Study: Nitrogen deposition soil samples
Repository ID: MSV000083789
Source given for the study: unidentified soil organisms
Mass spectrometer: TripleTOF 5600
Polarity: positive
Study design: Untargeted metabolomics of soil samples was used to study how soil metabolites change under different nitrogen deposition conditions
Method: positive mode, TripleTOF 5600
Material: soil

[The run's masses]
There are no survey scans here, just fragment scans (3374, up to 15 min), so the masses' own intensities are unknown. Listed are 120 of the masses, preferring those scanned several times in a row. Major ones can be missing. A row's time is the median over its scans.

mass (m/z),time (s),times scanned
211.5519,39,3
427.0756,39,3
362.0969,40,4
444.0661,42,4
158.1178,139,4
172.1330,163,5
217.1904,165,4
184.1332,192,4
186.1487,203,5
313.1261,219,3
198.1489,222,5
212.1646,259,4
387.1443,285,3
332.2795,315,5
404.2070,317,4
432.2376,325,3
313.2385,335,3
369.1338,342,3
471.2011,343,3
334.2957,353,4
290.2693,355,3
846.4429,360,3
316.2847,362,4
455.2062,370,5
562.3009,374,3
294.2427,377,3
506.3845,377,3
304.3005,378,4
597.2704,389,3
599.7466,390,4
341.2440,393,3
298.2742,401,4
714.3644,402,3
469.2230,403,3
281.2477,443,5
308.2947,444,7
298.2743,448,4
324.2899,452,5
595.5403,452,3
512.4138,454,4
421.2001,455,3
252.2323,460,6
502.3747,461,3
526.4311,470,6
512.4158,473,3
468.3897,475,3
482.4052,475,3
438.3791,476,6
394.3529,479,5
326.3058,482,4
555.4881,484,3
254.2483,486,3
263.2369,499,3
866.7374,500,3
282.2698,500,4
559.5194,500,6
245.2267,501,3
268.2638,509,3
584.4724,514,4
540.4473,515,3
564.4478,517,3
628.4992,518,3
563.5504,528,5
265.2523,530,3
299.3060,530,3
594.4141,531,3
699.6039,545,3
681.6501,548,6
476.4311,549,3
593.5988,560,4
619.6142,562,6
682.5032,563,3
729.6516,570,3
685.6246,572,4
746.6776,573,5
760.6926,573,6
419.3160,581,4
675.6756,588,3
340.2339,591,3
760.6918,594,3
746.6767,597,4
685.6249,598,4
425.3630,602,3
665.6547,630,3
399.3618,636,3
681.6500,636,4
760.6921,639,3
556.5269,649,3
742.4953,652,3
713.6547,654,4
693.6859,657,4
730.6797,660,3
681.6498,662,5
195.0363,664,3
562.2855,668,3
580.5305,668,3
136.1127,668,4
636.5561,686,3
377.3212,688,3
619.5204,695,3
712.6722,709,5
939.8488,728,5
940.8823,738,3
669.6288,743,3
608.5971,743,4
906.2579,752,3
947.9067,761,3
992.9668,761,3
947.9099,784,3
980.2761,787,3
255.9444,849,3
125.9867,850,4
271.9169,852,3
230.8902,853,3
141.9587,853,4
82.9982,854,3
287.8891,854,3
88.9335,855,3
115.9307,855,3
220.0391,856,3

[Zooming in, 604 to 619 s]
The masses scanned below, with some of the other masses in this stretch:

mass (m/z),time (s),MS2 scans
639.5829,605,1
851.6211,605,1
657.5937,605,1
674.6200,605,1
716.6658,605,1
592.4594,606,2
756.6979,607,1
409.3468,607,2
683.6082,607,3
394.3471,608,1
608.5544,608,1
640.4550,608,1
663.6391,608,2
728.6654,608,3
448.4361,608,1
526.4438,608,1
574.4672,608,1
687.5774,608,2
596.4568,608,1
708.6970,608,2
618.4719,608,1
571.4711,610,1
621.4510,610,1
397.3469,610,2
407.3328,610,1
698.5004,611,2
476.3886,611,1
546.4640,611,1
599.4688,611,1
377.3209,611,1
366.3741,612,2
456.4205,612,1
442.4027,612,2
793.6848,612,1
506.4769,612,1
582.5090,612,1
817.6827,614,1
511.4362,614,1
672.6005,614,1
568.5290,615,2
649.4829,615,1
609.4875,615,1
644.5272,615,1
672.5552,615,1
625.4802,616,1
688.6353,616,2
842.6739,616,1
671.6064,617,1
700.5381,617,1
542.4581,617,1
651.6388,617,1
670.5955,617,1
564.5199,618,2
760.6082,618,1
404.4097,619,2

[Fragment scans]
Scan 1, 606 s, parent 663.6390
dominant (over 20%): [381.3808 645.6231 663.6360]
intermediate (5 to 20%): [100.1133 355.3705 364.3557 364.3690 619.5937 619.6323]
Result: Likely formula C42H82N2O3 ([M+H]+, ion C42H83N2O3+).

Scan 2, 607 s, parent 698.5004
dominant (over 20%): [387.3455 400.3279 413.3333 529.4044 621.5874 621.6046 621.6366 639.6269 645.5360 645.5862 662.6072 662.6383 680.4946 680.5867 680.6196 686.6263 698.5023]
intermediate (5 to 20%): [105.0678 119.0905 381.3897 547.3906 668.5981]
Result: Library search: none. Formula: undetermined. Losses from the precursor: H2O to 680.4946.

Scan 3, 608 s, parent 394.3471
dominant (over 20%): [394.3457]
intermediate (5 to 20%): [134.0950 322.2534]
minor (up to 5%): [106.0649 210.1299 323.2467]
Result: Tentatively DODPA, CC(C)(C)CC(C)(C)c1ccc(Nc2ccc(C(C)(C)CC(C)(C)C)cc2)cc1 (C28H43N, [M+H]+). (p = 0.67). Likely class: Benzene and substituted derivatives.
Peaks:
m/z 394.3457 C28H44N+ (precursor)
m/z 322.2534 C23H32N+ (loss of C5H12)
m/z 210.1299 C15H16N+
m/z 134.0950 C9H12N+
m/z 106.0649 C7H8N+
Ranked candidates for C28H43N [M+H]+:
DODPA, CC(C)(C)CC(C)(C)c1ccc(Nc2ccc(C(C)(C)CC(C)(C)C)cc2)cc1 (0.67)
CCCCCC(C)(C)c1ccc(Nc2ccc(C(C)(C)CCCCC)cc2)cc1 (0.12)
CCC(C)(C)C(C)(C)c1ccc(Nc2ccc(C(C)(C)C(C)(C)CC)cc2)cc1 (0.04)
something else (0.17)

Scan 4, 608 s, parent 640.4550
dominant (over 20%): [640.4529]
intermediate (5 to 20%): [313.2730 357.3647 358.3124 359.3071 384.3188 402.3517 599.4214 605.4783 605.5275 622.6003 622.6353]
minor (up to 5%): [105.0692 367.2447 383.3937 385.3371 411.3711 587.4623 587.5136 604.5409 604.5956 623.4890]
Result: Best ion formula, uncertain: C37H63NNaO6+. This ion alone may not settle the call.

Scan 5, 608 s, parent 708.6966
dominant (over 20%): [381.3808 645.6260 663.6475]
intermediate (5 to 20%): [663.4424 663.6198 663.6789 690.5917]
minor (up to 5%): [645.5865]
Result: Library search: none. Candidate ion formulas, none certain: C49H90NO+ 0.18.

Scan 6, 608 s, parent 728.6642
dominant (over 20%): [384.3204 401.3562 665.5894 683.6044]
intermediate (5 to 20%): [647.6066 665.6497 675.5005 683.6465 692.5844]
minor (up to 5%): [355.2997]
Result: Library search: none. Formula: undetermined. Losses from the precursor: CH3NO to 683.6465, C2H7N to 683.6044.

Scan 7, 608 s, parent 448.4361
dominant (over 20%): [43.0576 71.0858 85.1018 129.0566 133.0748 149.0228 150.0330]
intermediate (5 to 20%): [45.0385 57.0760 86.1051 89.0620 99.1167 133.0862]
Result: Composition C26H58NO4+; not identified further. This scan alone may not settle the call.

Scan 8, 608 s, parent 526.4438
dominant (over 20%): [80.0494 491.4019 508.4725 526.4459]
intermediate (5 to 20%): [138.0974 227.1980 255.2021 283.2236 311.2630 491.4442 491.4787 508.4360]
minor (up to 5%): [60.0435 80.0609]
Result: Composition C31H60NO5+; not identified further. This scan alone may not settle the call.

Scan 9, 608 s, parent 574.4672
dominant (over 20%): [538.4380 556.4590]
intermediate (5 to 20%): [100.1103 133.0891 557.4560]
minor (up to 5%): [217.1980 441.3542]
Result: Likely formula C32H63NO7 ([M+H]+, ion C32H64NO7+). This scan alone may not settle the call. (p = 0.74).
Peaks:
m/z 556.4590 C32H62NO6+ (loss of H2O)
m/z 441.3542 C26H49O5+

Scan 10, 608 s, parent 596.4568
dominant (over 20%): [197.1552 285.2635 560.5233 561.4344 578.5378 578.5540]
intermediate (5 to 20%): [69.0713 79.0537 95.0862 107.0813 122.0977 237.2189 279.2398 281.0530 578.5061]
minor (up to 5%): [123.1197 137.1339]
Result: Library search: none. Formula: undetermined. Small ions: 122.0977 C8H12N+, 95.0862 C7H11+, 69.0713 C5H9+.

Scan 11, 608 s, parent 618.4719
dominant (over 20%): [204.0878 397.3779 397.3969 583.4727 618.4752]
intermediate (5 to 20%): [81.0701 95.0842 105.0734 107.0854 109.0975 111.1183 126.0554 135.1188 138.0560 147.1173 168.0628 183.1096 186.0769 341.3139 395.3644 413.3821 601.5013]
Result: Likely formula C37H63NO6 ([M+H]+, ion C37H64NO6+).

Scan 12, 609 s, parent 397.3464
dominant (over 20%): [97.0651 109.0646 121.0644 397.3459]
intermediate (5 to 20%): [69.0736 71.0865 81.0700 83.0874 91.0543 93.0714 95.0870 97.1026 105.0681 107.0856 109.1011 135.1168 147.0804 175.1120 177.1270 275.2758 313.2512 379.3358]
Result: Likely formula C28H44O ([M+H]+, ion C28H45O+). This scan alone may not settle the call. (p = 0.70).
Peaks:
m/z 397.3459 C28H45O+ (precursor)
m/z 379.3358 C28H43+ (loss of H2O)
m/z 313.2512 C22H33O+ (loss of C6H12)
m/z 275.2758 C20H35+
m/z 177.1270 C12H17O+
m/z 175.1120 C12H15O+
m/z 147.0804 C10H11O+
m/z 135.1168 C10H15+
m/z 121.0644 C8H9O+
m/z 109.1011 C8H13+
m/z 109.0646 C7H9O+
m/z 107.0856 C8H11+
m/z 97.1026 C7H13+
m/z 97.0651 C6H9O+
m/z 95.0870 C7H11+
m/z 93.0714 C7H9+
m/z 91.0543 C7H7+
m/z 81.0700 C6H9+
m/z 71.0865 C5H11+
Ranked candidates for C28H44O [M+H]+:
CC(C)C(C)CCC(C)C1CCC2C3CCC4=CC(=O)C=CC4(C)C3CCC12C (in silico) (0.07)
CCC(CCC(C)C1CCC2C1CCC1C2CCC2=CC(=O)C=CC21C)C(C)C (0.04)
something else (0.89)

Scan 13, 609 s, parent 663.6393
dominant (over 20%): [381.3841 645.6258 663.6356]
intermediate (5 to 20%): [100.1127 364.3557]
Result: Best ion formula, uncertain: C42H83N2O3+. (p = 0.76). Likely class: Fatty Acyls.
Peaks:
m/z 663.6356 C42H83N2O3+ (precursor)
m/z 645.6258 C42H81N2O2+ (loss of H2O)
m/z 381.3841 C24H49N2O+
m/z 364.3557 C24H46NO+
m/z 100.1127 C6H14N+

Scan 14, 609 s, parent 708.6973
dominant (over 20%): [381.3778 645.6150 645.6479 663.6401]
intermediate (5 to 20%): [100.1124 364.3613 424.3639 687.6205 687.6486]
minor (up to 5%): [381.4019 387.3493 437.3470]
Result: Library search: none. Formula: undetermined. Losses from the precursor: C2H7N to 663.6401. Small ions: 100.1124 C6H14N+.

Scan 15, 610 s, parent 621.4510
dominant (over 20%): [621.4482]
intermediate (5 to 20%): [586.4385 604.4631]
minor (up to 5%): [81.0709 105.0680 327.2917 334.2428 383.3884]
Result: Likely formula C38H62O5 ([M+Na]+, ion C38H62NaO5+). This ion alone may not settle the call. (p = 0.77).
Peaks:
m/z 621.4482 C38H62NaO5+ (precursor)
m/z 383.3884 C25H51O2+
m/z 327.2917 C20H39O3+
m/z 81.0709 C6H9+

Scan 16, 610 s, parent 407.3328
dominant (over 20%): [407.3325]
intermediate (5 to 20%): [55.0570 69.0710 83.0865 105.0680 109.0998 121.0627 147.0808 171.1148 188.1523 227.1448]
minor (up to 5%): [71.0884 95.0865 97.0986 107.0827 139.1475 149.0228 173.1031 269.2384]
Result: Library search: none. Formula: undetermined. Small ions: 139.1475 C10H19+, 95.0865 C7H11+, 83.0865 C6H11+, 69.0710 C5H9+.

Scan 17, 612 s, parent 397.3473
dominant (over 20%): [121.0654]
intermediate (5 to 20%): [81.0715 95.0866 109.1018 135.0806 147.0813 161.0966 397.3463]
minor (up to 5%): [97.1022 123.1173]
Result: Likely formula C28H44O ([M+H]+, ion C28H45O+). (p = 0.75).
Peaks:
m/z 397.3463 C28H45O+ (precursor)
m/z 161.0966 C11H13O+
m/z 147.0813 C10H11O+
m/z 135.0806 C9H11O+
m/z 123.1173 C9H15+
m/z 121.0654 C8H9O+
m/z 109.1018 C8H13+
m/z 97.1022 C7H13+
m/z 95.0866 C7H11+
m/z 81.0715 C6H9+
Ranked candidates for C28H44O [M+H]+:
CC(C)C(C)CCC(C)C1CCC2C3CCC4=CC(=O)C=CC4(C)C3CCC12C (in silico) (0.10)
CCC(CCC(C)C1CCC2C1CCC1C2CCC2=CC(=O)C=CC21C)C(C)C (0.06)
something else (0.84)

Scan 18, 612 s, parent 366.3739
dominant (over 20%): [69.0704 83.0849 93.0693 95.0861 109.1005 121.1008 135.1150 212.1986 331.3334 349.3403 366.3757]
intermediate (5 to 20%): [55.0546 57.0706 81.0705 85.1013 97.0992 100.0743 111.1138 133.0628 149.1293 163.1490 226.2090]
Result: Best ion formula, uncertain: C24H48NO+. (p = 0.79).
Peaks:
m/z 366.3757 C24H48NO+ (precursor)
m/z 331.3334 C24H43+ (loss of H2O + NH3)
m/z 163.1490 C12H19+
m/z 121.1008 C9H13+
m/z 109.1005 C8H13+
m/z 100.0743 C5H10NO+
m/z 95.0861 C7H11+
m/z 93.0693 C7H9+
m/z 85.1013 C6H13+
m/z 83.0849 C6H11+
m/z 81.0705 C6H9+
m/z 69.0704 C5H9+
m/z 57.0706 C4H9+
m/z 55.0546 C4H7+

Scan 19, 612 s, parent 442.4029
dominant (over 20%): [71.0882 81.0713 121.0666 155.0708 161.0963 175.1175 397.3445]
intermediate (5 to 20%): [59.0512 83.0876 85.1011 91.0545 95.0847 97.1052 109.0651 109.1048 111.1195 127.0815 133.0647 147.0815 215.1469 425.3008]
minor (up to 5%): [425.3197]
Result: Best ion formula, uncertain: C30H52NO+. This scan alone may not settle the call. Much of the strong signal is not assigned to this ion.

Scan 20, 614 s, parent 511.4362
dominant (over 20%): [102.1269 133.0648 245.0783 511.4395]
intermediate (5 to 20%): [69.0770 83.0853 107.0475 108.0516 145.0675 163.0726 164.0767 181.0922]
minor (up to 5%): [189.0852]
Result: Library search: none. Formula: undetermined. Small ions: 102.1269 C6H16N+, 83.0853 C6H11+.

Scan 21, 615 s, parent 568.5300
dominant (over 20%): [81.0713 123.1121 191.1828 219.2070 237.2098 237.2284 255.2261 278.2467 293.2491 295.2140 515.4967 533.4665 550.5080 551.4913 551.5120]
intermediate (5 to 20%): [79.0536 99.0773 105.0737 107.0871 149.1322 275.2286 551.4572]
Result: Best ion formula, uncertain: C35H70NO4+.

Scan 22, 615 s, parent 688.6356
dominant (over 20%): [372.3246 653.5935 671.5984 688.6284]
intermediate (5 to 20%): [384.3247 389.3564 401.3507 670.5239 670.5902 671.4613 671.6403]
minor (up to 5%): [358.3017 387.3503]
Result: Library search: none. Candidate ion formulas, none certain: C43H82N3O3+ 0.38.

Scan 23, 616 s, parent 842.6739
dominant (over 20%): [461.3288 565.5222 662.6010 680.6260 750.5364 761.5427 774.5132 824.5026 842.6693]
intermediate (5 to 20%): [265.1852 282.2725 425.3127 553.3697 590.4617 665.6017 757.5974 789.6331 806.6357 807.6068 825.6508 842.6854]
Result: A weak lead: HexCer 42:2;O4, C48H91NO10, [M+H]+. (p = 0.52).
Peaks:
m/z 842.6693 C48H92NO10+ (precursor)
m/z 825.6508 C48H89O10+ (loss of NH3)
m/z 757.5974 C47H81O7+
m/z 665.6017 C42H81O5+
m/z 590.4617 C32H64NO8+
m/z 565.5222 C36H69O4+
m/z 461.3288 C28H45O5+
m/z 425.3127 C21H45O8+

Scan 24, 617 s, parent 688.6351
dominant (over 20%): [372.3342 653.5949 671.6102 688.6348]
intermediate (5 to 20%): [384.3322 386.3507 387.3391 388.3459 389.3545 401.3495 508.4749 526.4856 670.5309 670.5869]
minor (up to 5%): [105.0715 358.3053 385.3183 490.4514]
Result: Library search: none. Candidate ion formulas, none certain: C43H82N3O3+ 0.18. Losses from the precursor: NH3 to 671.6102, H2O + NH3 to 653.5949.

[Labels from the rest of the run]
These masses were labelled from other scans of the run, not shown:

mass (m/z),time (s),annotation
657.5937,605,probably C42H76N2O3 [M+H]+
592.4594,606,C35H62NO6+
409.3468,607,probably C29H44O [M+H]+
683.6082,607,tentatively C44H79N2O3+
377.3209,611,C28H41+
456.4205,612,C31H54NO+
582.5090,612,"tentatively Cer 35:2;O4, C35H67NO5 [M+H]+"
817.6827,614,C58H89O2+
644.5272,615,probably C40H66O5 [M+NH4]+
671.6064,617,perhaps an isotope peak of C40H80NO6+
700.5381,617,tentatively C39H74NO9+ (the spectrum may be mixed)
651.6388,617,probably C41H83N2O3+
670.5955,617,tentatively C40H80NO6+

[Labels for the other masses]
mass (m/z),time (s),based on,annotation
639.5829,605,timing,probably [M+H-H2O]+ of the molecule that gives 657.5937 (C42H76N2O3)
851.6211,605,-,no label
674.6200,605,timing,probably [M+NH4]+ of the molecule that gives 657.5937 (C42H76N2O3)
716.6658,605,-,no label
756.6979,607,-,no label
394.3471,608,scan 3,"tentatively DODPA, C28H43N [M+H]+, usually a lab contaminant"
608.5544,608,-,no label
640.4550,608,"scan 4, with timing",probably [M+Na]+ of the molecule that gives 618.4719 (C37H63NO6)
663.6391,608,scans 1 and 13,probably C42H82N2O3 [M+H]+
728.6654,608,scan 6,no label
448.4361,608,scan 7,probably C26H58NO4+
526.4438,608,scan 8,probably C31H60NO5+
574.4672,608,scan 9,probably C32H63NO7 [M+H]+
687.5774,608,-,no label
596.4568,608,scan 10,no label
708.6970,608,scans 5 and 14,no label
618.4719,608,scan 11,probably C37H63NO6 [M+H]+
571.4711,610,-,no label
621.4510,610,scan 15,probably C38H62O5 [M+Na]+
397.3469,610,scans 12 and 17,probably C28H44O [M+H]+
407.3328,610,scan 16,no label
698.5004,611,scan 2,no label
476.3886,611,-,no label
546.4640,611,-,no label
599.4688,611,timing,probably [M+H]+ of the molecule that gives 621.4510 (C38H62O5)
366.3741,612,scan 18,tentatively C24H48NO+
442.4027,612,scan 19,tentatively C30H52NO+ (the spectrum may be mixed)
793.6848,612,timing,probably [2M+H]+ of the molecule that gives 397.3469 (C28H44O)
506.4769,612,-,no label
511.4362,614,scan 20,no label
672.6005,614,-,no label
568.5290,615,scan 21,tentatively C35H70NO4+
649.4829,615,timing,probably [M+Na]+ of the molecule that gives 644.5272 (C40H66O5)
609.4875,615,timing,probably [M+H-H2O]+ of the molecule that gives 644.5272 (C40H66O5)
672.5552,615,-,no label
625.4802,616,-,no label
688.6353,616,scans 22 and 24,no label
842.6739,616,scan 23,"tentatively HexCer 42:2;O4, C48H91NO10 [M+H]+"
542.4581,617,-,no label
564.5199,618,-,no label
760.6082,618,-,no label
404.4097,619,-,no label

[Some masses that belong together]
- At 605 s, 3 masses probably come from one molecule, C42H76N2O3: 657.5937 [M+H]+, 674.6200 [M+NH4]+ and 639.5829 [M+H-H2O]+.
- At 608 s, 2 masses probably come from one molecule, C37H63NO6: 618.4719 [M+H]+ and 640.4550 [M+Na]+.
- At 610 s, 2 masses probably come from one molecule, C38H62O5: 621.4510 [M+Na]+ and 599.4688 [M+H]+.
- At 610 s, 2 masses probably come from one molecule, C28H44O: 397.3469 [M+H]+ and 793.6848 [2M+H]+.
- At 615 s, 3 masses probably come from one molecule, C40H66O5: 644.5272 [M+NH4]+, 649.4829 [M+Na]+ and 609.4875 [M+H-H2O]+.